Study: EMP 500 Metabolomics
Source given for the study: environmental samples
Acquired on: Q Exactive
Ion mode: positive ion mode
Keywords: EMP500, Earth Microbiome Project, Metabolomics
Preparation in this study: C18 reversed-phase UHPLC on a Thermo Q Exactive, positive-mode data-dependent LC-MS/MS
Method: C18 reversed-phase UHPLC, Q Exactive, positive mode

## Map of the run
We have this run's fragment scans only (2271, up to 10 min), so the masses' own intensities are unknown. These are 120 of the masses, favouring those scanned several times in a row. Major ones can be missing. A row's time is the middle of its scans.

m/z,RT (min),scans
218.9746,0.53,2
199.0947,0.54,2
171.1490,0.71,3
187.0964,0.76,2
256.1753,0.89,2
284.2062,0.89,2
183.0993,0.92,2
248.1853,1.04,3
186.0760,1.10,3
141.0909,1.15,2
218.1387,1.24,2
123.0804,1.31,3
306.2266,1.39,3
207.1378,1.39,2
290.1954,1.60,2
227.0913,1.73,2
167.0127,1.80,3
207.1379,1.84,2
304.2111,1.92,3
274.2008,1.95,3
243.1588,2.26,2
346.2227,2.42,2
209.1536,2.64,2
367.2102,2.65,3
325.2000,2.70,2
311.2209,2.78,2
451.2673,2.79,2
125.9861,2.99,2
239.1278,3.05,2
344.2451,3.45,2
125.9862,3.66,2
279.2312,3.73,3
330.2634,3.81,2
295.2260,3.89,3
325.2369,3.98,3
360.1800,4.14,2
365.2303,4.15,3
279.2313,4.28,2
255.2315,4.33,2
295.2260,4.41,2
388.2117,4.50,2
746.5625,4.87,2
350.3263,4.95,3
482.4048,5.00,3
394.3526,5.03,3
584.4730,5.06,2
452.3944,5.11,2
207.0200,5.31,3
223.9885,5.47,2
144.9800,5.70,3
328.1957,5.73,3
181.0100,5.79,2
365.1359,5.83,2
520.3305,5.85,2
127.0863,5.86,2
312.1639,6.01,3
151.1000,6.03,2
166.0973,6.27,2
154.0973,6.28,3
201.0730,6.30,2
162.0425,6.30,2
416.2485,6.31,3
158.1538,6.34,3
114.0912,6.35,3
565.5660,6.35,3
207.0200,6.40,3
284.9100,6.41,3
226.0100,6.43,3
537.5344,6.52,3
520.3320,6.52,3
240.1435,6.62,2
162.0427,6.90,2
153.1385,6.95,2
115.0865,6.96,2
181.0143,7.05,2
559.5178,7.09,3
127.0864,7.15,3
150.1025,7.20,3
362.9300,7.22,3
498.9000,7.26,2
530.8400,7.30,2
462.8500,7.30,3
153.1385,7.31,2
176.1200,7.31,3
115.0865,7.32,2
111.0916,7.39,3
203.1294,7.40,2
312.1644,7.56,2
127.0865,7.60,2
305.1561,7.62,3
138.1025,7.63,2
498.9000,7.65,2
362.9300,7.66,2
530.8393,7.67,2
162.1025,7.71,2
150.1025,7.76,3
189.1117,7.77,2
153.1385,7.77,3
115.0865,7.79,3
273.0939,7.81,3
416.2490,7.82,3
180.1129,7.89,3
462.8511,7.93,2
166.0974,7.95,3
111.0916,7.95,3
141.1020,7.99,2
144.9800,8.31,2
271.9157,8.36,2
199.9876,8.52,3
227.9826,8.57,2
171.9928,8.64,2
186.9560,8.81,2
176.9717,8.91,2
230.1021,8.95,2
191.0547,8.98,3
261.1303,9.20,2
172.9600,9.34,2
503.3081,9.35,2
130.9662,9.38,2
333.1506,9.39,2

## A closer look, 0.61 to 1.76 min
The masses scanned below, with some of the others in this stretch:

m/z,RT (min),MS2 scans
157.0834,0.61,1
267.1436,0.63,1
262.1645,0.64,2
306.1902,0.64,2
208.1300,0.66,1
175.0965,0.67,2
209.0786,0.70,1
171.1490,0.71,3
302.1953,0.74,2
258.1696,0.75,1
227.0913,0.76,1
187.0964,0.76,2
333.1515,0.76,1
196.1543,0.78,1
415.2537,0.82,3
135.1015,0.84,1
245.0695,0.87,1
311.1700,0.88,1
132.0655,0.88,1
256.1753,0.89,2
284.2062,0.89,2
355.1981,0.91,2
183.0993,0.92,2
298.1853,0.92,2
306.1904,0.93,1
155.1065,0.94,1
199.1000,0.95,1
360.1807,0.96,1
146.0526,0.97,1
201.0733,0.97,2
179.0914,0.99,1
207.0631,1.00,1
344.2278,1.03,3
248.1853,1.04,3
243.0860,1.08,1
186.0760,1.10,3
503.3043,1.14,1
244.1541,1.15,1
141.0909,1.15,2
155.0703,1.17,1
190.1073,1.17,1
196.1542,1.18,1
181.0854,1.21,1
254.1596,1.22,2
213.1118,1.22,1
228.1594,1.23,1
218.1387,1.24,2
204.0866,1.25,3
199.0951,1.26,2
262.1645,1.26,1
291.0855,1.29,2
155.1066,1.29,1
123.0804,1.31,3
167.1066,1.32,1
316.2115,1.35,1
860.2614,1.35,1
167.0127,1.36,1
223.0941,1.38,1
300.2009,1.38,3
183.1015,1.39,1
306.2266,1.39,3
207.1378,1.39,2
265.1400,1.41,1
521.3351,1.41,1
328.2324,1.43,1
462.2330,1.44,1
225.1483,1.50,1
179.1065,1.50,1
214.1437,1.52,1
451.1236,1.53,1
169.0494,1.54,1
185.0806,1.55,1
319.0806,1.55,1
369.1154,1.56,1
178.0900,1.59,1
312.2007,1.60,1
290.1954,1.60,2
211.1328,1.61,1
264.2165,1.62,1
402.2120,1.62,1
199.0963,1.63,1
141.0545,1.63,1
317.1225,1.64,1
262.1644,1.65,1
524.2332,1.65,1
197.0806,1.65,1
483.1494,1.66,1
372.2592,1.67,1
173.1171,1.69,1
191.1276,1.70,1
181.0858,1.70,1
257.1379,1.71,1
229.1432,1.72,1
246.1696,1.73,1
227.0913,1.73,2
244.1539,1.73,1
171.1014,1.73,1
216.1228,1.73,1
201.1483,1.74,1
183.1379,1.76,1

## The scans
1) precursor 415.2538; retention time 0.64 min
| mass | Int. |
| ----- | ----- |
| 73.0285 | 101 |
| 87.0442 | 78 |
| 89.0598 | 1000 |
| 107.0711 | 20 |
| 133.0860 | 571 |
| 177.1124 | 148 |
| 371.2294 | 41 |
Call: Level 3: C18H38O10 | [M+H]+ | Nonaethylene glycol or isomer | OCCOCCOCCOCCOCCOCCOCCOCCOCCO. Class: Organic oxygen compounds > Organooxygen compounds.
Assigned peaks:
- 371.2294 C16H35O9+ (loss of C2H4O)
- 177.1124 C8H17O4+
- 133.0860 C6H13O3+
- 107.0711 C4H11O3+
- 89.0598 C4H9O2+
- 87.0442 C4H7O2+

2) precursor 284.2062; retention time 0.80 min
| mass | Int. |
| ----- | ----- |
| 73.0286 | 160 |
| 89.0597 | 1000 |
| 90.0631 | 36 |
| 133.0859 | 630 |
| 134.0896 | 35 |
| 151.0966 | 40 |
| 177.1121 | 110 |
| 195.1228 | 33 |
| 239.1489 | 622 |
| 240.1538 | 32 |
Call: Likely formula C12H26O6 ([M+NH4]+, ion C12H30NO6+). (p = 0.92). Likely class: Organooxygen compounds.
Possible structures for C12H26O6 [M+NH4]+ (probability):
- 3,6,9,12,15-Pentaoxaheptadecan-1-ol, CCOCCOCCOCCOCCOCCO, p=0.54
- something else, p=0.46
Assigned peaks:
- 239.1489 C10H23O6+ (loss of C2H7N)
- 133.0859 C6H13O3+
- 89.0597 C4H9O2+
- 73.0286 C3H5O2+

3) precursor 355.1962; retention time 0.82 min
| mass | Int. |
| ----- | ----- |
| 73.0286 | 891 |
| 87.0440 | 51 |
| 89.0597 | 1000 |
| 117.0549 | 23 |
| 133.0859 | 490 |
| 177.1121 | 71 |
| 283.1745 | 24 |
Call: Likely formula C15H30O9 ([M+H]+, ion C15H31O9+). (p = 0.98). Likely class: Carboxylic acids and derivatives.
Possible structures for C15H30O9 [M+H]+ (probability):
- O=COCCOCCOCCOCCOCCOCCOCCO (in silico), p=0.22
- something else, p=0.78
Assigned peaks:
- 177.1121 C8H17O4+
- 133.0859 C6H13O3+
- 89.0597 C4H9O2+
- 87.0440 C4H7O2+
- 73.0286 C3H5O2+

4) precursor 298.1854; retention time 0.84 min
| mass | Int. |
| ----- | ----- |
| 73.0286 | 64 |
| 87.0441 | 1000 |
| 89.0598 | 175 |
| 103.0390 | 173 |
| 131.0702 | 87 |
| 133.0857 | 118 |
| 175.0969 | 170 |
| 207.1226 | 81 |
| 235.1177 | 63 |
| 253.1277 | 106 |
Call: Likely formula C12H24O7 ([M+NH4]+, ion C12H28NO7+). (p = 0.97).
Possible structures for C12H24O7 [M+NH4]+ (probability):
- O=CCOCCOCCOCCOCCOCCO, p=0.19
- 1,4,7,10,13,16-hexaoxacyclooctadecan-2-ol, OC1COCCOCCOCCOCCOCCO1, p=0.06
- something else, p=0.75
Assigned peaks:
- 253.1277 C10H21O7+ (loss of C2H7N)
- 235.1177 C10H19O6+
- 207.1226 C9H19O5+ (loss of C3H9NO2)
- 133.0857 C6H13O3+
- 131.0702 C6H11O3+
- 103.0390 C4H7O3+
- 89.0598 C4H9O2+
- 87.0441 C4H7O2+
- 73.0286 C3H5O2+

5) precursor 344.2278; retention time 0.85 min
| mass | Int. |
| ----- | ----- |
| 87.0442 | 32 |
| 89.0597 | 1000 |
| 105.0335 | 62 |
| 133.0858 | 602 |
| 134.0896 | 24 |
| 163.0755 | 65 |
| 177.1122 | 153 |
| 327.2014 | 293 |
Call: Best structure, with high confidence: heptaethylene glycol, OCCOCCOCCOCCOCCOCCOCCO (C14H30O8, [M+NH4]+). (p = 0.96). Likely class: Organooxygen compounds.
Possible structures for C14H30O8 [M+NH4]+ (probability):
- heptaethylene glycol, OCCOCCOCCOCCOCCOCCOCCO, p=0.96
- something else, p=0.04
Assigned peaks:
- 327.2014 C14H31O8+ (loss of NH3)
- 177.1122 C8H17O4+
- 163.0755 C10H11O2+
- 133.0858 C6H13O3+
- 105.0335 C7H5O+
- 89.0597 C4H9O2+

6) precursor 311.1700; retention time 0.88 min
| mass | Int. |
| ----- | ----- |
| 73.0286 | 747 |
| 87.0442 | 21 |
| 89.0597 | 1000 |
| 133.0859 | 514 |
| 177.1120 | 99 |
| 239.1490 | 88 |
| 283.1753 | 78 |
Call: Likely formula C13H26O8 ([M+H]+, ion C13H27O8+). (p = 0.98). Likely class: Carboxylic acids and derivatives.
Possible structures for C13H26O8 [M+H]+ (probability):
- O=COCCOCCOCCOCCOCCOCCO, p=0.58
- O=C(O)CCOCCOCCOCCOCCOCCO, p=0.03
- something else, p=0.39
Assigned peaks:
- 283.1753 C12H27O7+ (loss of CO)
- 239.1490 C10H23O6+ (loss of C3H4O2)
- 177.1120 C8H17O4+
- 133.0859 C6H13O3+
- 89.0597 C4H9O2+
- 73.0286 C3H5O2+

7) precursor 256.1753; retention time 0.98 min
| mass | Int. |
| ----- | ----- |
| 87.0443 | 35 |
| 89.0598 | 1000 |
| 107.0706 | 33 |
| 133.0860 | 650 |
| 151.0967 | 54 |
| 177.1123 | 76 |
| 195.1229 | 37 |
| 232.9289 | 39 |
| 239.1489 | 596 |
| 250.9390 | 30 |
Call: Best structure, with high confidence: pentaethylene glycol, OCCOCCOCCOCCOCCO (C10H22O6, [M+NH4]+). (p = 0.91). Likely class: Organooxygen compounds.
Possible structures for C10H22O6 [M+NH4]+ (probability):
- pentaethylene glycol, OCCOCCOCCOCCOCCO, p=0.91
- something else, p=0.09
Assigned peaks:
- 239.1489 C10H23O6+ (loss of NH3)
- 177.1123 C8H17O4+
- 151.0967 C6H15O4+
- 133.0860 C6H13O3+
- 89.0598 C4H9O2+

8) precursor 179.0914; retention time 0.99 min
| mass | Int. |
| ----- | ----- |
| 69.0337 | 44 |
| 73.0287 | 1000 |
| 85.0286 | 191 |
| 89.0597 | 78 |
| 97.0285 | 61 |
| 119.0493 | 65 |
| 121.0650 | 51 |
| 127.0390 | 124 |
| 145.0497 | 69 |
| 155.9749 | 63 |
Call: Tentative composition C7H15O5+. The call may need more than this one scan. (p = 0.81).
Possible structures for C7H14O5 [M+H]+ (probability):
- 2-ethoxyoxane-3,4,5-triol, CCOC1OCC(O)C(O)C1O, p=0.13
- 5,6-dimethoxyoxane-3,4-diol, COC1OCC(O)C(O)C1OC, p=0.03
- something else, p=0.84
Assigned peaks:
- 145.0497 C6H9O4+
- 127.0390 C6H7O3+
- 97.0285 C5H5O2+
- 89.0597 C4H9O2+ (loss of C3H6O3)
- 85.0286 C4H5O2+
- 73.0287 C3H5O2+
- 69.0337 C4H5O+

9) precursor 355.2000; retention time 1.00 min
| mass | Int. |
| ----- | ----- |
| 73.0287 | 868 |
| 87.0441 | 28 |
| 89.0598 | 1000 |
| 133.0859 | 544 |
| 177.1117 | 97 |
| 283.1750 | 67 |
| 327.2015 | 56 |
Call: Low-mass fragments fit 89.0598 C4H9O2+, 73.0287 C3H5O2+. Possible markers: 89.0598 (polyethylene glycol unit). Formula candidates: C17H33NaO4P+, score 0.17. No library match.

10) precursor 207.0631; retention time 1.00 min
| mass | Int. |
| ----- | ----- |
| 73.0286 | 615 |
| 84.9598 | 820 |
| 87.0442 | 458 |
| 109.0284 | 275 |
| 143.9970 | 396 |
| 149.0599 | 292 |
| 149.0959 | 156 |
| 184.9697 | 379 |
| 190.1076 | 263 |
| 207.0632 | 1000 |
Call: Tentative composition C9H12NaO4+. Another ion of the same compound would help confirm this.

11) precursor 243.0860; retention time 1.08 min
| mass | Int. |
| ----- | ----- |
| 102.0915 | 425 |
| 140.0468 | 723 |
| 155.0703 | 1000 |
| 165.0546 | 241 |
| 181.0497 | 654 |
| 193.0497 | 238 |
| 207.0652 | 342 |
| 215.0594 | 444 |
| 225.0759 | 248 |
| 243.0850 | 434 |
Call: Likely formula C11H14O6 ([M+H]+, ion C11H15O6+). (p = 0.97). Likely class: Organooxygen compounds.
Possible structures for C11H14O6 [M+H]+ (probability):
- 2,3-dihydroxy-1-(4-hydroxy-3,5-dimethoxyphenyl)propan-1-one, COc1cc(C(=O)C(O)CO)cc(OC)c1O, p=0.48
- methyl 2-hydroxy-2-(4-hydroxy-3,5-dimethoxyphenyl)acetate, COC(=O)C(O)c1cc(OC)c(O)c(OC)c1, p=0.04
- something else, p=0.48
Assigned peaks:
- 243.0850 C11H15O6+ (precursor)
- 225.0759 C11H13O5+ (loss of H2O)
- 207.0652 C11H11O4+ (loss of 2 H2O)
- 193.0497 C10H9O4+
- 181.0497 C9H9O4+ (loss of C2H6O2)
- 165.0546 C9H9O3+ (loss of C2H6O3)
- 155.0703 C8H11O3+ (loss of C3H4O3)
- 140.0468 C7H8O3+•

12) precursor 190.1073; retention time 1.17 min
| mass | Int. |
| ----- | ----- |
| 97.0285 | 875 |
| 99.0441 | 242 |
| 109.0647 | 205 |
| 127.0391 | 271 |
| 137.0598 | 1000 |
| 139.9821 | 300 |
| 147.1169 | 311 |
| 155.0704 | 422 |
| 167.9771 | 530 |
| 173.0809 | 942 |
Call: The ion is C8H16NO4+. (p = 1.00).
Assigned peaks:
- 173.0809 C8H13O4+ (loss of NH3)
- 155.0704 C8H11O3+ (loss of H2O + NH3)
- 137.0598 C8H9O2+ (loss of 2 H2O + NH3)
- 127.0391 C6H7O3+
- 109.0647 C7H9O+
- 99.0441 C5H7O2+ (loss of C3H9NO2)
- 97.0285 C5H5O2+

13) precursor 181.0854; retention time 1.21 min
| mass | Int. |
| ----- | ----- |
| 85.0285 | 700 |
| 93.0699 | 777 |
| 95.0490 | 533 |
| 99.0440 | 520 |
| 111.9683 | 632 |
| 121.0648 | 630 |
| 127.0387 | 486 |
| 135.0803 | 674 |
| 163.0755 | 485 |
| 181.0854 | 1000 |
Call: Level 4: C10H13O3+.
Assigned peaks:
- 181.0854 C10H13O3+ (precursor)
- 163.0755 C10H11O2+ (loss of H2O)
- 135.0803 C9H11O+ (loss of CH2O2)
- 127.0387 C6H7O3+ (loss of C4H6)
- 121.0648 C8H9O+ (loss of C2H4O2)
- 99.0440 C5H7O2+ (loss of C5H6O)
- 95.0490 C6H7O+ (loss of C4H6O2)
- 93.0699 C7H9+ (loss of C3H4O3)
- 85.0285 C4H5O2+ (loss of C6H8O)

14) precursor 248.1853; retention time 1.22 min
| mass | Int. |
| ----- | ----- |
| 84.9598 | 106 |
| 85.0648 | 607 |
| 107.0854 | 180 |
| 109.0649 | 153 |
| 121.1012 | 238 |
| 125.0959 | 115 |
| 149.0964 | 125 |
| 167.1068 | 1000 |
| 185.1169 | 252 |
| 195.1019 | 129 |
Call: Likely formula C12H22O4 ([M+NH4]+, ion C12H26NO4+). (p = 0.95).
Assigned peaks:
- 185.1169 C10H17O3+
- 167.1068 C10H15O2+
- 149.0964 C10H13O+
- 125.0959 C8H13O+
- 121.1012 C9H13+
- 109.0649 C7H9O+
- 107.0854 C8H11+
- 85.0648 C5H9O+

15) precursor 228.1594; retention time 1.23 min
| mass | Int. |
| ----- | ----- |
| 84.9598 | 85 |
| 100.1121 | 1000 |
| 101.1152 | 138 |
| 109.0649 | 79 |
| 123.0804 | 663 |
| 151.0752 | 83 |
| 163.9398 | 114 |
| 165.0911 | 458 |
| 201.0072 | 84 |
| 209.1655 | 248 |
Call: The ion is C12H22NO3+. (p = 0.99).
Assigned peaks:
- 165.0911 C10H13O2+
- 151.0752 C9H11O2+
- 123.0804 C8H11O+
- 109.0649 C7H9O+
- 100.1121 C6H14N+

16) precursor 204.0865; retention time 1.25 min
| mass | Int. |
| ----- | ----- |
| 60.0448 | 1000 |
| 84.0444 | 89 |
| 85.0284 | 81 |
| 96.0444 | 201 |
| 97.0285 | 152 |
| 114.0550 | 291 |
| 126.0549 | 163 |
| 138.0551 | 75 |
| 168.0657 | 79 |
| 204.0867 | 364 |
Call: The ion is C8H14NO5+. (p = 1.00). Likely class: Organooxygen compounds.
Assigned peaks:
- 204.0867 C8H14NO5+ (precursor)
- 168.0657 C8H10NO3+ (loss of 2 H2O)
- 138.0551 C7H8NO2+
- 126.0549 C6H8NO2+ (loss of C2H6O3)
- 114.0550 C5H8NO2+ (loss of C3H6O3)
- 97.0285 C5H5O2+
- 96.0444 C5H6NO+
- 85.0284 C4H5O2+
- 84.0444 C4H6NO+
- 60.0448 C2H6NO+

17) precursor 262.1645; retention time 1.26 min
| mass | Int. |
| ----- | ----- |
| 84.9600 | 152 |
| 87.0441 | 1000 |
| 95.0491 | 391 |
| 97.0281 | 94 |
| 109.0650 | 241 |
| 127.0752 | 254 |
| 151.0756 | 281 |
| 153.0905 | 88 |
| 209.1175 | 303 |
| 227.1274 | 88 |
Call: Likely formula C12H20O5 ([M+NH4]+, ion C12H24NO5+). (p = 0.90).
Assigned peaks:
- 227.1274 C12H19O4+ (loss of H2O + NH3)
- 209.1175 C12H17O3+ (loss of 2 H2O + NH3)
- 153.0905 C9H13O2+
- 151.0756 C9H11O2+
- 127.0752 C7H11O2+
- 109.0650 C7H9O+
- 97.0281 C5H5O2+
- 95.0491 C6H7O+
- 87.0441 C4H7O2+

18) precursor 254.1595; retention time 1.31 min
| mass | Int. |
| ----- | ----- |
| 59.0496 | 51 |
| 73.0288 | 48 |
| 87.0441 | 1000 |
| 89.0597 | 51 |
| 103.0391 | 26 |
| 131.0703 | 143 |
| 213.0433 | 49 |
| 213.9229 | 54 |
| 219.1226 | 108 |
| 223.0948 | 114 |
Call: Likely formula C10H20O6 ([M+NH4]+, ion C10H24NO6+). (p = 0.96).
Possible structures for C10H20O6 [M+NH4]+ (probability):
- O=CCOCCOCCOCCOCCO, p=0.07
- 2-[2-[2-(2-hydroxyethoxy)ethoxy]ethoxy]ethyl acetate, CC(=O)OCCOCCOCCOCCO (in silico), p=0.03
- something else, p=0.90
Assigned peaks:
- 219.1226 C10H19O5+ (loss of H2O + NH3)
- 131.0703 C6H11O3+
- 89.0597 C4H9O2+
- 87.0441 C4H7O2+
- 73.0288 C3H5O2+
- 59.0496 C3H7O+

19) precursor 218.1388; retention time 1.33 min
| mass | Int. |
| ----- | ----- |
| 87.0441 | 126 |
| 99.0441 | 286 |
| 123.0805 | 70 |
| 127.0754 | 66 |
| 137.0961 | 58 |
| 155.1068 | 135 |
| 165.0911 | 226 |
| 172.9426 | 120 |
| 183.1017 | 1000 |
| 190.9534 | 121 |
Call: Likely formula C10H16O4 ([M+NH4]+, ion C10H20NO4+). (p = 0.97).
Possible structures for C10H16O4 [M+NH4]+ (probability):
- 6,9-dioxo-decanoic acid, CC(=O)CCC(=O)CCCCC(=O)O, p=0.17
- something else, p=0.83
Assigned peaks:
- 183.1017 C10H15O3+ (loss of H2O + NH3)
- 165.0911 C10H13O2+ (loss of 2 H2O + NH3)
- 155.1068 C9H15O2+ (loss of CH5NO2)
- 137.0961 C9H13O+
- 127.0754 C7H11O2+ (loss of C3H9NO2)
- 123.0805 C8H11O+
- 99.0441 C5H7O2+
- 87.0441 C4H7O2+

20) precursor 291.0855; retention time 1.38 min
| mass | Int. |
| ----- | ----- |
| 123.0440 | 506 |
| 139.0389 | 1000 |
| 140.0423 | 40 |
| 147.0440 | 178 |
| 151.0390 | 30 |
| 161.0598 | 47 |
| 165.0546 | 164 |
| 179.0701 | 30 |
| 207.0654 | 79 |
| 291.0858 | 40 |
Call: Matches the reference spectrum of epicatechin. Formula C15H14O6, ion [M+H]+, structure Oc1cc(O)c2c(c1)OC(c1ccc(O)c(O)c1)C(O)C2. Ambiguous: 3`,4,4`,5,7-Pentahydroxyflavan (Oc1cc(O)c2c(c1)OC(c1ccc(O)c(O)c1)CC2O) fits too. Class: Phenylpropanoids and polyketides > Flavonoids.
Assigned peaks:
- 291.0858 C15H15O6+ (precursor)
- 207.0654 C11H11O4+ (loss of C4H4O2)
- 179.0701 C10H11O3+
- 165.0546 C9H9O3+
- 161.0598 C10H9O2+
- 151.0390 C8H7O3+
- 147.0440 C9H7O2+
- 139.0389 C7H7O3+
- 123.0440 C7H7O2+

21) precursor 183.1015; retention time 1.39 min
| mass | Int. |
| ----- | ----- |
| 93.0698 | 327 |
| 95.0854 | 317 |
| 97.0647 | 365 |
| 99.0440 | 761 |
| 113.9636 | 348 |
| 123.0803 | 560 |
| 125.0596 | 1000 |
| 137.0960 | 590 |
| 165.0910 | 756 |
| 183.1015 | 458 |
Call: The ion is C10H15O3+. (p = 1.00).
Assigned peaks:
- 183.1015 C10H15O3+ (precursor)
- 165.0910 C10H13O2+ (loss of H2O)
- 137.0960 C9H13O+ (loss of CH2O2)
- 125.0596 C7H9O2+ (loss of C3H6O)
- 123.0803 C8H11O+ (loss of C2H4O2)
- 99.0440 C5H7O2+ (loss of C5H8O)
- 97.0647 C6H9O+ (loss of C4H6O2)
- 95.0854 C7H11+ (loss of C3H4O3)
- 93.0698 C7H9+ (loss of C3H6O3)

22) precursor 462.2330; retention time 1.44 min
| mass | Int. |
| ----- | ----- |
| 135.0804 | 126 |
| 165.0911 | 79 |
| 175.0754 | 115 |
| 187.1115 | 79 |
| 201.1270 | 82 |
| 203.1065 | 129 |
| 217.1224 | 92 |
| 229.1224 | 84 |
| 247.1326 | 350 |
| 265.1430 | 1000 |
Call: Likely formula C21H32O10 ([M+NH4]+, ion C21H36NO10+). (p = 0.99). Likely class: Prenol lipids.
Possible structures for C21H32O10 [M+NH4]+ (probability):
- dihydrophaseic acid 4-O-glucoside, CC(C=CC1(O)C2(C)COC1(C)CC(OC1OC(CO)C(O)C(O)C1O)C2)=CC(=O)O, p=0.28
- CC1C2(OC3OC(CO)C(O)C(O)C3O)CC34CC(=O)OC3(CC(O)C4C)C1(C)CO2, p=0.05
- something else, p=0.67
Assigned peaks:
- 265.1430 C15H21O4+
- 247.1326 C15H19O3+
- 229.1224 C15H17O2+
- 217.1224 C14H17O2+
- 203.1065 C13H15O2+
- 201.1270 C14H17O+
- 187.1115 C13H15O+
- 175.0754 C11H11O2+
- 165.0911 C10H13O2+
- 135.0804 C9H11O+

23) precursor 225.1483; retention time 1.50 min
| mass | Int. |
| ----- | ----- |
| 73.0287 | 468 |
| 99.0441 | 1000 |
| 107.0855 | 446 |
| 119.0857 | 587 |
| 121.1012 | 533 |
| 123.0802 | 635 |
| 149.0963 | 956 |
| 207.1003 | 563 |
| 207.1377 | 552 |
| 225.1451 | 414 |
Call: Likely formula C13H20O3 ([M+H]+, ion C13H21O3+). (p = 0.73).
Assigned peaks:
- 207.1377 C13H19O2+ (loss of H2O)
- 149.0963 C10H13O+ (loss of C3H8O2)
- 123.0802 C8H11O+
- 121.1012 C9H13+
- 119.0857 C9H11+
- 107.0855 C8H11+
- 99.0441 C5H7O2+
- 73.0287 C3H5O2+

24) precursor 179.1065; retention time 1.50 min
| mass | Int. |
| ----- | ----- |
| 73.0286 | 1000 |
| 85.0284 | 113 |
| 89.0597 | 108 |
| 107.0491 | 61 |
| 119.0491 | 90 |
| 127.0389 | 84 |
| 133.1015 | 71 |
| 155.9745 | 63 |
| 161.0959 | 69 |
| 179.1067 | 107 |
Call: The ion is C11H15O2+. (p = 1.00).
Assigned peaks:
- 179.1067 C11H15O2+ (precursor)
- 161.0959 C11H13O+ (loss of H2O)
- 133.1015 C10H13+ (loss of CH2O2)
- 119.0491 C8H7O+ (loss of C3H8O)
- 107.0491 C7H7O+ (loss of C4H8O)
- 85.0284 C4H5O2+ (loss of C7H10)
- 73.0286 C3H5O2+

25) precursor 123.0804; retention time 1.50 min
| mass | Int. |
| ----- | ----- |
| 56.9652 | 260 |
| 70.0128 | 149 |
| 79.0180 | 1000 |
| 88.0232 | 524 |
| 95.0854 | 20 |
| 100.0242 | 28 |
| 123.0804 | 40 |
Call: Likely formula C8H10O ([M+H]+, ion C8H11O+). (p = 0.98).
Assigned peaks:
- 123.0804 C8H11O+ (precursor)
- 79.0180 C5H3O+ (loss of C3H8)

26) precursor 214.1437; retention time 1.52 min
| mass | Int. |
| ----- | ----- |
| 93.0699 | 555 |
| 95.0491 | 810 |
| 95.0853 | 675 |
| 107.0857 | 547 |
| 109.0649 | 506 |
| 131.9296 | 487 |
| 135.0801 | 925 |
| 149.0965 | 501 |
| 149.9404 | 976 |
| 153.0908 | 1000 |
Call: The ion is C11H20NO3+. (p = 1.00).
Assigned peaks:
- 153.0908 C9H13O2+ (loss of C2H7NO)
- 149.0965 C10H13O+
- 135.0801 C9H11O+
- 109.0649 C7H9O+
- 107.0857 C8H11+
- 95.0853 C7H11+
- 95.0491 C6H7O+
- 93.0699 C7H9+

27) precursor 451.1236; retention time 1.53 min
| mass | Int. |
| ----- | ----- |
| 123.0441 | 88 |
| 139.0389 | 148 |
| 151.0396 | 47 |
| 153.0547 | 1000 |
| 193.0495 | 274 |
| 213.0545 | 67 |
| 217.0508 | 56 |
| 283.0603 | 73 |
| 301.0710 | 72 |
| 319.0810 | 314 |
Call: Tentative composition C21H23O11+. (p = 0.88).
Assigned peaks:
- 319.0810 C16H15O7+
- 301.0710 C16H13O6+
- 283.0603 C16H11O5+
- 217.0508 C12H9O4+
- 213.0545 C13H9O3+
- 193.0495 C10H9O4+
- 153.0547 C8H9O3+
- 151.0396 C8H7O3+
- 139.0389 C7H7O3+
- 123.0441 C7H7O2+

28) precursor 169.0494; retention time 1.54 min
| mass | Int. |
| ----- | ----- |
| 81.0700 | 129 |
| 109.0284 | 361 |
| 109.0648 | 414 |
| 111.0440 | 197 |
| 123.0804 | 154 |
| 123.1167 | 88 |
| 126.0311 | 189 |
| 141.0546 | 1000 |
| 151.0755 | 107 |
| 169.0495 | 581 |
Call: The ion is C8H9O4+. (p = 1.00).
Assigned peaks:
- 169.0495 C8H9O4+ (precursor)
- 141.0546 C7H9O3+ (loss of CO)
- 126.0311 C6H6O3+•
- 111.0440 C6H7O2+ (loss of C2H2O2)
- 109.0284 C6H5O2+ (loss of C2H4O2)
- 81.0700 C6H9+ (loss of C2O4)

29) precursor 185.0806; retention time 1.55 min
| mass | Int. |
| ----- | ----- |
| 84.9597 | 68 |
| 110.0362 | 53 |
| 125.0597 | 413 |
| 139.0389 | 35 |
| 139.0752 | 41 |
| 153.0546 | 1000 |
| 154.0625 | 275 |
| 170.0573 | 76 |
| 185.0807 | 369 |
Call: The ion is C9H13O4+. (p = 1.00).
Assigned peaks:
- 185.0807 C9H13O4+ (precursor)
- 154.0625 C8H10O3+•
- 153.0546 C8H9O3+ (loss of CH4O)
- 139.0752 C8H11O2+ (loss of CH2O2)
- 125.0597 C7H9O2+ (loss of C2H4O2)

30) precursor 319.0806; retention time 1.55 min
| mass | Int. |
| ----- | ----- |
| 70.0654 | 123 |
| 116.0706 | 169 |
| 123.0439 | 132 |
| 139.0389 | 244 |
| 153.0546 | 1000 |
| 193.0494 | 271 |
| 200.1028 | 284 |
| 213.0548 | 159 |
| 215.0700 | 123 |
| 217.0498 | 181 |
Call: Low-mass fragments fit 116.0706 C5H10NO2+, 70.0654 C4H8N+. No formula scored well. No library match.

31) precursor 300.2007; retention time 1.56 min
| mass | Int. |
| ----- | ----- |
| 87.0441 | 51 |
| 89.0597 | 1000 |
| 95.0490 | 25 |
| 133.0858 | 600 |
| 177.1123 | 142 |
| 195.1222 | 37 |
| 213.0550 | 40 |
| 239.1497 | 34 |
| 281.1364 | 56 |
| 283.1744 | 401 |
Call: Best structure, with high confidence: Hexaethylene glycol, OCCOCCOCCOCCOCCOCCO (C12H26O7, [M+NH4]+). (p = 0.93). Likely class: Organooxygen compounds.
Possible structures for C12H26O7 [M+NH4]+ (probability):
- Hexaethylene glycol, OCCOCCOCCOCCOCCOCCO, p=0.93
- something else, p=0.07
Assigned peaks:
- 283.1744 C12H27O7+ (loss of NH3)
- 133.0858 C6H13O3+
- 89.0597 C4H9O2+
- 87.0441 C4H7O2+

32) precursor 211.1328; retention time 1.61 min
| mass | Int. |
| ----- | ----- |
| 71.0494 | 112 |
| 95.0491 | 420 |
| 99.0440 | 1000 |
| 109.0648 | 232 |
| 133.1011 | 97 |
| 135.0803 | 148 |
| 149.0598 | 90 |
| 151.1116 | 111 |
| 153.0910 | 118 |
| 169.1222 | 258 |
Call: The ion is C12H19O3+. (p = 1.00).
Assigned peaks:
- 169.1222 C10H17O2+ (loss of C2H2O)
- 153.0910 C9H13O2+ (loss of C3H6O)
- 151.1116 C10H15O+ (loss of C2H4O2)
- 149.0598 C9H9O2+
- 135.0803 C9H11O+ (loss of C3H8O2)
- 133.1011 C10H13+ (loss of C2H6O3)
- 109.0648 C7H9O+
- 99.0440 C5H7O2+
- 95.0491 C6H7O+
- 71.0494 C4H7O+

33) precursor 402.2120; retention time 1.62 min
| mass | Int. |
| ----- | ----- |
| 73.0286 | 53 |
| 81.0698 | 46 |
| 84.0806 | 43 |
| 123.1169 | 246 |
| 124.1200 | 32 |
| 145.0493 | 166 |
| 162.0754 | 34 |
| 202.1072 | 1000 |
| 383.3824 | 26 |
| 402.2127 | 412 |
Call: Likely formula C19H31NO8 ([M+H]+, ion C19H32NO8+). (p = 0.97). Likely class: Carboxylic acids and derivatives.
Possible structures for C19H31NO8 [M+H]+ (probability):
- CC1(C)CC(OC(=O)CCC(=O)O)CC(C)(C)N1CCOC(=O)CCC(=O)O (in silico), p=0.22
- something else, p=0.78
Assigned peaks:
- 402.2127 C19H32NO8+ (precursor)
- 202.1072 C9H16NO4+
- 145.0493 C6H9O4+
- 123.1169 C9H15+
- 84.0806 C5H10N+
- 81.0698 C6H9+
- 73.0286 C3H5O2+

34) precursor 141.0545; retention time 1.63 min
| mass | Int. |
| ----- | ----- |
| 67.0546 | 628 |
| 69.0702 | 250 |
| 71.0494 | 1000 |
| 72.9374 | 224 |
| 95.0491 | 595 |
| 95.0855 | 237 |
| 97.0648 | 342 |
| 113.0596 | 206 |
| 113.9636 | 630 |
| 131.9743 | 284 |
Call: The ion is C7H9O3+. (p = 0.96).
Assigned peaks:
- 113.0596 C6H9O2+ (loss of CO)
- 97.0648 C6H9O+ (loss of CO2)
- 95.0491 C6H7O+ (loss of CH2O2)
- 71.0494 C4H7O+ (loss of C3H2O2)
- 69.0702 C5H9+ (loss of C2O3)
- 67.0546 C5H7+ (loss of C2H2O3)

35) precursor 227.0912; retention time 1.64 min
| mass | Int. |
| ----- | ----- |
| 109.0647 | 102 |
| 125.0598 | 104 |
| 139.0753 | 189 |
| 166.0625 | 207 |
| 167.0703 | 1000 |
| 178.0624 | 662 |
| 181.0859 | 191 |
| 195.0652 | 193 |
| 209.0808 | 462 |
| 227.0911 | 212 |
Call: The ion is C11H15O5+. (p = 1.00).
Assigned peaks:
- 227.0911 C11H15O5+ (precursor)
- 209.0808 C11H13O4+ (loss of H2O)
- 195.0652 C10H11O4+ (loss of CH4O)
- 181.0859 C10H13O3+ (loss of CH2O2)
- 178.0624 C10H10O3+•
- 167.0703 C9H11O3+ (loss of C2H4O2)
- 166.0625 C9H10O3+•
- 139.0753 C8H11O2+ (loss of C3H4O3)
- 125.0598 C7H9O2+
- 109.0647 C7H9O+

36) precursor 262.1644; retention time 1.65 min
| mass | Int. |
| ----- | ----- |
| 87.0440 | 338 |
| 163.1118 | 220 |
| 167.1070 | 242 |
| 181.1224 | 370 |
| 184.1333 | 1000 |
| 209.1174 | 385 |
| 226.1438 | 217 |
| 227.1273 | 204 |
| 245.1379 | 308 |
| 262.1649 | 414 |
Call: The ion is C12H24NO5+. (p = 0.99).
Assigned peaks:
- 262.1649 C12H24NO5+ (precursor)
- 245.1379 C12H21O5+ (loss of NH3)
- 227.1273 C12H19O4+ (loss of H2O + NH3)
- 226.1438 C12H20NO3+ (loss of 2 H2O)
- 209.1174 C12H17O3+ (loss of 2 H2O + NH3)
- 184.1333 C10H18NO2+ (loss of C2H6O3)
- 181.1224 C11H17O2+
- 167.1070 C10H15O2+
- 163.1118 C11H15O+
- 87.0440 C4H7O2+

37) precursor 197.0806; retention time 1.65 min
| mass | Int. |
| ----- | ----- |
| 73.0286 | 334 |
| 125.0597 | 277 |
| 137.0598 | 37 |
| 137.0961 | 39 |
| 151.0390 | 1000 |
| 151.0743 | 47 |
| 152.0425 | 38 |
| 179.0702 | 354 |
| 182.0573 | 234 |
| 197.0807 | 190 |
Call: The ion is C10H13O4+. (p = 1.00). Likely class: Organooxygen compounds.
Assigned peaks:
- 197.0807 C10H13O4+ (precursor)
- 182.0573 C9H10O4+•
- 179.0702 C10H11O3+ (loss of H2O)
- 151.0390 C8H7O3+ (loss of C2H6O)
- 125.0597 C7H9O2+ (loss of C3H4O2)
- 73.0286 C3H5O2+

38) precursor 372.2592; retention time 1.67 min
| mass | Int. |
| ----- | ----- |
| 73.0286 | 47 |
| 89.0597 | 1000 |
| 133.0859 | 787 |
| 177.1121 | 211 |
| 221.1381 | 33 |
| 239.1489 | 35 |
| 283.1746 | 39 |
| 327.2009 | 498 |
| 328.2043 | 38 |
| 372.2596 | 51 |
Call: Likely formula C16H34O8 ([M+NH4]+, ion C16H38NO8+). (p = 0.95). Likely class: Organooxygen compounds.
Possible structures for C16H34O8 [M+NH4]+ (probability):
- CCOCCOCCOCCOCCOCCOCCOCCO, p=0.20
- something else, p=0.80
Assigned peaks:
- 372.2596 C16H38NO8+ (precursor)
- 327.2009 C14H31O8+ (loss of C2H7N)
- 177.1121 C8H17O4+
- 133.0859 C6H13O3+
- 89.0597 C4H9O2+
- 73.0286 C3H5O2+

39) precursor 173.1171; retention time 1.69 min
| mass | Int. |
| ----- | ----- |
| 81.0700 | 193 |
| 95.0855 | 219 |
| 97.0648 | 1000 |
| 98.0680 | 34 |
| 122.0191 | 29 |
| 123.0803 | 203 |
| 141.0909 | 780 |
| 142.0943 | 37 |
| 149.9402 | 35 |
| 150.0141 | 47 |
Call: Likely formula C9H16O3 ([M+H]+, ion C9H17O3+). (p = 0.96).
Possible structures for C9H16O3 [M+H]+ (probability):
- methyl 3-(oxan-3-yl)propanoate, COC(=O)CCC1CCCOC1, p=0.11
- something else, p=0.89
Assigned peaks:
- 141.0909 C8H13O2+ (loss of CH4O)
- 123.0803 C8H11O+
- 97.0648 C6H9O+ (loss of C3H8O2)
- 95.0855 C7H11+ (loss of C2H6O3)
- 81.0700 C6H9+ (loss of C3H8O3)

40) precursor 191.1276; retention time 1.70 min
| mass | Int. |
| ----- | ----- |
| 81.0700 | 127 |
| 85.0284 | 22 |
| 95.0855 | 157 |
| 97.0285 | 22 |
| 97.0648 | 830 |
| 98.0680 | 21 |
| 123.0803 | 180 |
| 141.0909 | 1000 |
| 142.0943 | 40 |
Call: Likely formula C9H18O4 ([M+H]+, ion C9H19O4+). (p = 0.95).
Possible structures for C9H18O4 [M+H]+ (probability):
- 2-(methoxymethyl)-4,6-dimethyloxane-3,5-diol, COCC1OC(C)C(O)C(C)C1O, p=0.04
- methyl (6S)-6,8-dihydroxyoctanoate, COC(=O)CCCCC(O)CCO, p=0.04
- 2-(methoxymethyl)-5,6-dimethyloxane-3,4-diol, COCC1OC(C)C(C)C(O)C1O, p=0.04
- something else, p=0.88
Assigned peaks:
- 141.0909 C8H13O2+
- 123.0803 C8H11O+
- 97.0648 C6H9O+
- 95.0855 C7H11+
- 81.0700 C6H9+

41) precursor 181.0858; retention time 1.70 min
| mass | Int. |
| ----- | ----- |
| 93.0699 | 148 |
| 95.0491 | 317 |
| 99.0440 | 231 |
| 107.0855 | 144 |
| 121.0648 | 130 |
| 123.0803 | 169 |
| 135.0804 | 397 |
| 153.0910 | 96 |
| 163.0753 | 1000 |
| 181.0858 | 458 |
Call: The ion is C10H13O3+. (p = 1.00).
Assigned peaks:
- 181.0858 C10H13O3+ (precursor)
- 163.0753 C10H11O2+ (loss of H2O)
- 153.0910 C9H13O2+ (loss of CO)
- 135.0804 C9H11O+ (loss of CH2O2)
- 123.0803 C8H11O+ (loss of C2H2O2)
- 121.0648 C8H9O+ (loss of C2H4O2)
- 107.0855 C8H11+ (loss of C2H2O3)
- 99.0440 C5H7O2+ (loss of C5H6O)
- 95.0491 C6H7O+ (loss of C4H6O2)
- 93.0699 C7H9+ (loss of C3H4O3)

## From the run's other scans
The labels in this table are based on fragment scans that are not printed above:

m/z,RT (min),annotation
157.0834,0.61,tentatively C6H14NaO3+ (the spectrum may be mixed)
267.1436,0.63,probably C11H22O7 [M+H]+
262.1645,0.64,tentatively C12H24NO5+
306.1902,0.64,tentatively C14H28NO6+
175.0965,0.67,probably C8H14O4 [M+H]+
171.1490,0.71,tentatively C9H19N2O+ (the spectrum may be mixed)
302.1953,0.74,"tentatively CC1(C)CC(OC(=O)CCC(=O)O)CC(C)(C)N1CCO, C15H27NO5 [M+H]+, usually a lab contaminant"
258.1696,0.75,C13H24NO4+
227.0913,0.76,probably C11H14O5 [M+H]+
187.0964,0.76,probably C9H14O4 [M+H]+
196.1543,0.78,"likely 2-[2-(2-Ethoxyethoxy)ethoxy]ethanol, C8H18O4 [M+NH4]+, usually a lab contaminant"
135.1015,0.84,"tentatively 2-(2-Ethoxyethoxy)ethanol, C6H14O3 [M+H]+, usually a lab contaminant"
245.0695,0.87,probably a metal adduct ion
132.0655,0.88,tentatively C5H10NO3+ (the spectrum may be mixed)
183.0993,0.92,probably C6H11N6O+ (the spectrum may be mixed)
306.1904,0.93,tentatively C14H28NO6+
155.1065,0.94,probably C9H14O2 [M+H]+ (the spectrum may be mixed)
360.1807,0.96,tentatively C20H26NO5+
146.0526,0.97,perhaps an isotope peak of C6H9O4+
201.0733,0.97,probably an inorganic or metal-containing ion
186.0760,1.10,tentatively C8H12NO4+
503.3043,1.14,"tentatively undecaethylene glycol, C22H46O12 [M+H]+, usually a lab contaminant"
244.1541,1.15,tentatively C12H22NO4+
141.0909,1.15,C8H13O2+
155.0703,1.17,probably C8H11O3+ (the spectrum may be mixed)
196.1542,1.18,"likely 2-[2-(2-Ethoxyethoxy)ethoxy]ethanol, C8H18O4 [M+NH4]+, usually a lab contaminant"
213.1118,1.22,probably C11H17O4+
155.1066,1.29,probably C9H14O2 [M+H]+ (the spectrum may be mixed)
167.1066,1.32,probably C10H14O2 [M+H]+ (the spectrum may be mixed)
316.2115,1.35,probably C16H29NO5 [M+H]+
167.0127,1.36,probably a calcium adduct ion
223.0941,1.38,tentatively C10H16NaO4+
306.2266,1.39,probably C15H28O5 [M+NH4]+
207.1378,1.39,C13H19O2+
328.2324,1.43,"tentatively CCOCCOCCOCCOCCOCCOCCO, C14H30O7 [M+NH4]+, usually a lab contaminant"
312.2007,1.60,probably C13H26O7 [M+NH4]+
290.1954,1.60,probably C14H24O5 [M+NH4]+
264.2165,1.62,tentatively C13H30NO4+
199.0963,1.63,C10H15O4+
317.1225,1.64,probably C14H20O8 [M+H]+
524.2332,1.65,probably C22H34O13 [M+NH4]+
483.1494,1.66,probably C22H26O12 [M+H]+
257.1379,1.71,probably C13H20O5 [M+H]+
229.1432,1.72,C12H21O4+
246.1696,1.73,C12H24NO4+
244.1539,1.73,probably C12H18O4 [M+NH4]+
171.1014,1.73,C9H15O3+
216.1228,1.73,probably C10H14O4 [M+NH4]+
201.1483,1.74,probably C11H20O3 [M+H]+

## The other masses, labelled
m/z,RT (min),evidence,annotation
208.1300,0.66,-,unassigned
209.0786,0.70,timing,probably [M+Na]+ of the molecule that gives 187.0964 (C9H14O4)
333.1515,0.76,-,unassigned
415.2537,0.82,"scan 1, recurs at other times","tentatively Nonaethylene glycol or an isomer, C18H38O10 [M+H]+, usually a lab contaminant (perhaps background, or a peak's tail)"
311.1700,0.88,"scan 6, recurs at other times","probably C13H26O8 [M+H]+ (perhaps background, or a peak's tail)"
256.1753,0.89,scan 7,"pentaethylene glycol, C10H22O6 [M+NH4]+, usually a lab contaminant"
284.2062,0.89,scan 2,probably C12H26O6 [M+NH4]+
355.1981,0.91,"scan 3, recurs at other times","probably C15H30O9 [M+H]+ (perhaps background, or a peak's tail)"
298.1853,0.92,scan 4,probably C12H24O7 [M+NH4]+
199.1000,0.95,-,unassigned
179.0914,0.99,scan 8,tentatively C7H15O5+
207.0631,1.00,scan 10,tentatively C9H12NaO4+
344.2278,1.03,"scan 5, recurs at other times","heptaethylene glycol, C14H30O8 [M+NH4]+, usually a lab contaminant (perhaps background, or a peak's tail)"
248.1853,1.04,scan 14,probably C12H22O4 [M+NH4]+
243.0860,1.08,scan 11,probably C11H14O6 [M+H]+
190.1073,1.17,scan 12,C8H16NO4+
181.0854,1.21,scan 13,C10H13O3+
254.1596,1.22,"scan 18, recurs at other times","probably C10H20O6 [M+NH4]+ (perhaps background, or a peak's tail)"
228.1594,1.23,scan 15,C12H22NO3+
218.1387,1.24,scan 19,probably C10H16O4 [M+NH4]+
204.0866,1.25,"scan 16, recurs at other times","C8H14NO5+ (perhaps background, or a peak's tail)"
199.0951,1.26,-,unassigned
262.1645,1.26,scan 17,probably C12H20O5 [M+NH4]+
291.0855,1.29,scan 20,"putatively epicatechin or an isomer, C15H14O6 [M+H]+"
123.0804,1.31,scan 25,probably C8H10O [M+H]+
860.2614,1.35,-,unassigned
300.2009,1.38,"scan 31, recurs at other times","Hexaethylene glycol, C12H26O7 [M+NH4]+, usually a lab contaminant (perhaps background, or a peak's tail)"
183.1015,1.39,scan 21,C10H15O3+
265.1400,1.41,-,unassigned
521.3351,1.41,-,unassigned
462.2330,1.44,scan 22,probably C21H32O10 [M+NH4]+
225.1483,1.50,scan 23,probably C13H20O3 [M+H]+
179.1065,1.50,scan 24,C11H15O2+
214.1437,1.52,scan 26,C11H20NO3+
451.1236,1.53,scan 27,tentatively C21H23O11+
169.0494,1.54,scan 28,C8H9O4+
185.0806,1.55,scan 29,C9H13O4+
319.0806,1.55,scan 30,unassigned
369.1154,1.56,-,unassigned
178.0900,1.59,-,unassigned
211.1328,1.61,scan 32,C12H19O3+
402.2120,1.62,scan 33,probably C19H31NO8 [M+H]+
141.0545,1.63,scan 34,C7H9O3+
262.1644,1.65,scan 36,C12H24NO5+
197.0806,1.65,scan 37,C10H13O4+
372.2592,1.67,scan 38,"probably C16H34O8 [M+NH4]+, in a PEG-type series, so probably a contaminant"
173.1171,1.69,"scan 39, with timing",probably [M+H-H2O]+ of the molecule that gives 191.1276 (C9H18O4)
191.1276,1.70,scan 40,probably C9H18O4 [M+H]+
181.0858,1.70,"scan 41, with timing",probably [M+H-H2O]+ of the molecule that gives 216.1228 (C10H14O4)
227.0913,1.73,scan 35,C11H15O5+
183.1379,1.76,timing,probably [M+H-H2O]+ of the molecule that gives 201.1483 (C11H20O3)

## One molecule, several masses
- At 0.76 min, 2 masses probably come from one molecule, C9H14O4: 187.0964 [M+H]+ and 209.0786 [M+Na]+.
- At 1.70 min, 2 masses probably come from one molecule, C9H18O4: 191.1276 [M+H]+ and 173.1171 [M+H-H2O]+.
- At 1.73 min, 2 masses probably come from one molecule, C10H14O4: 216.1228 [M+NH4]+ and 181.0858 [M+H-H2O]+.
- At 1.74 min, 2 masses probably come from one molecule, C11H20O3: 201.1483 [M+H]+ and 183.1379 [M+H-H2O]+.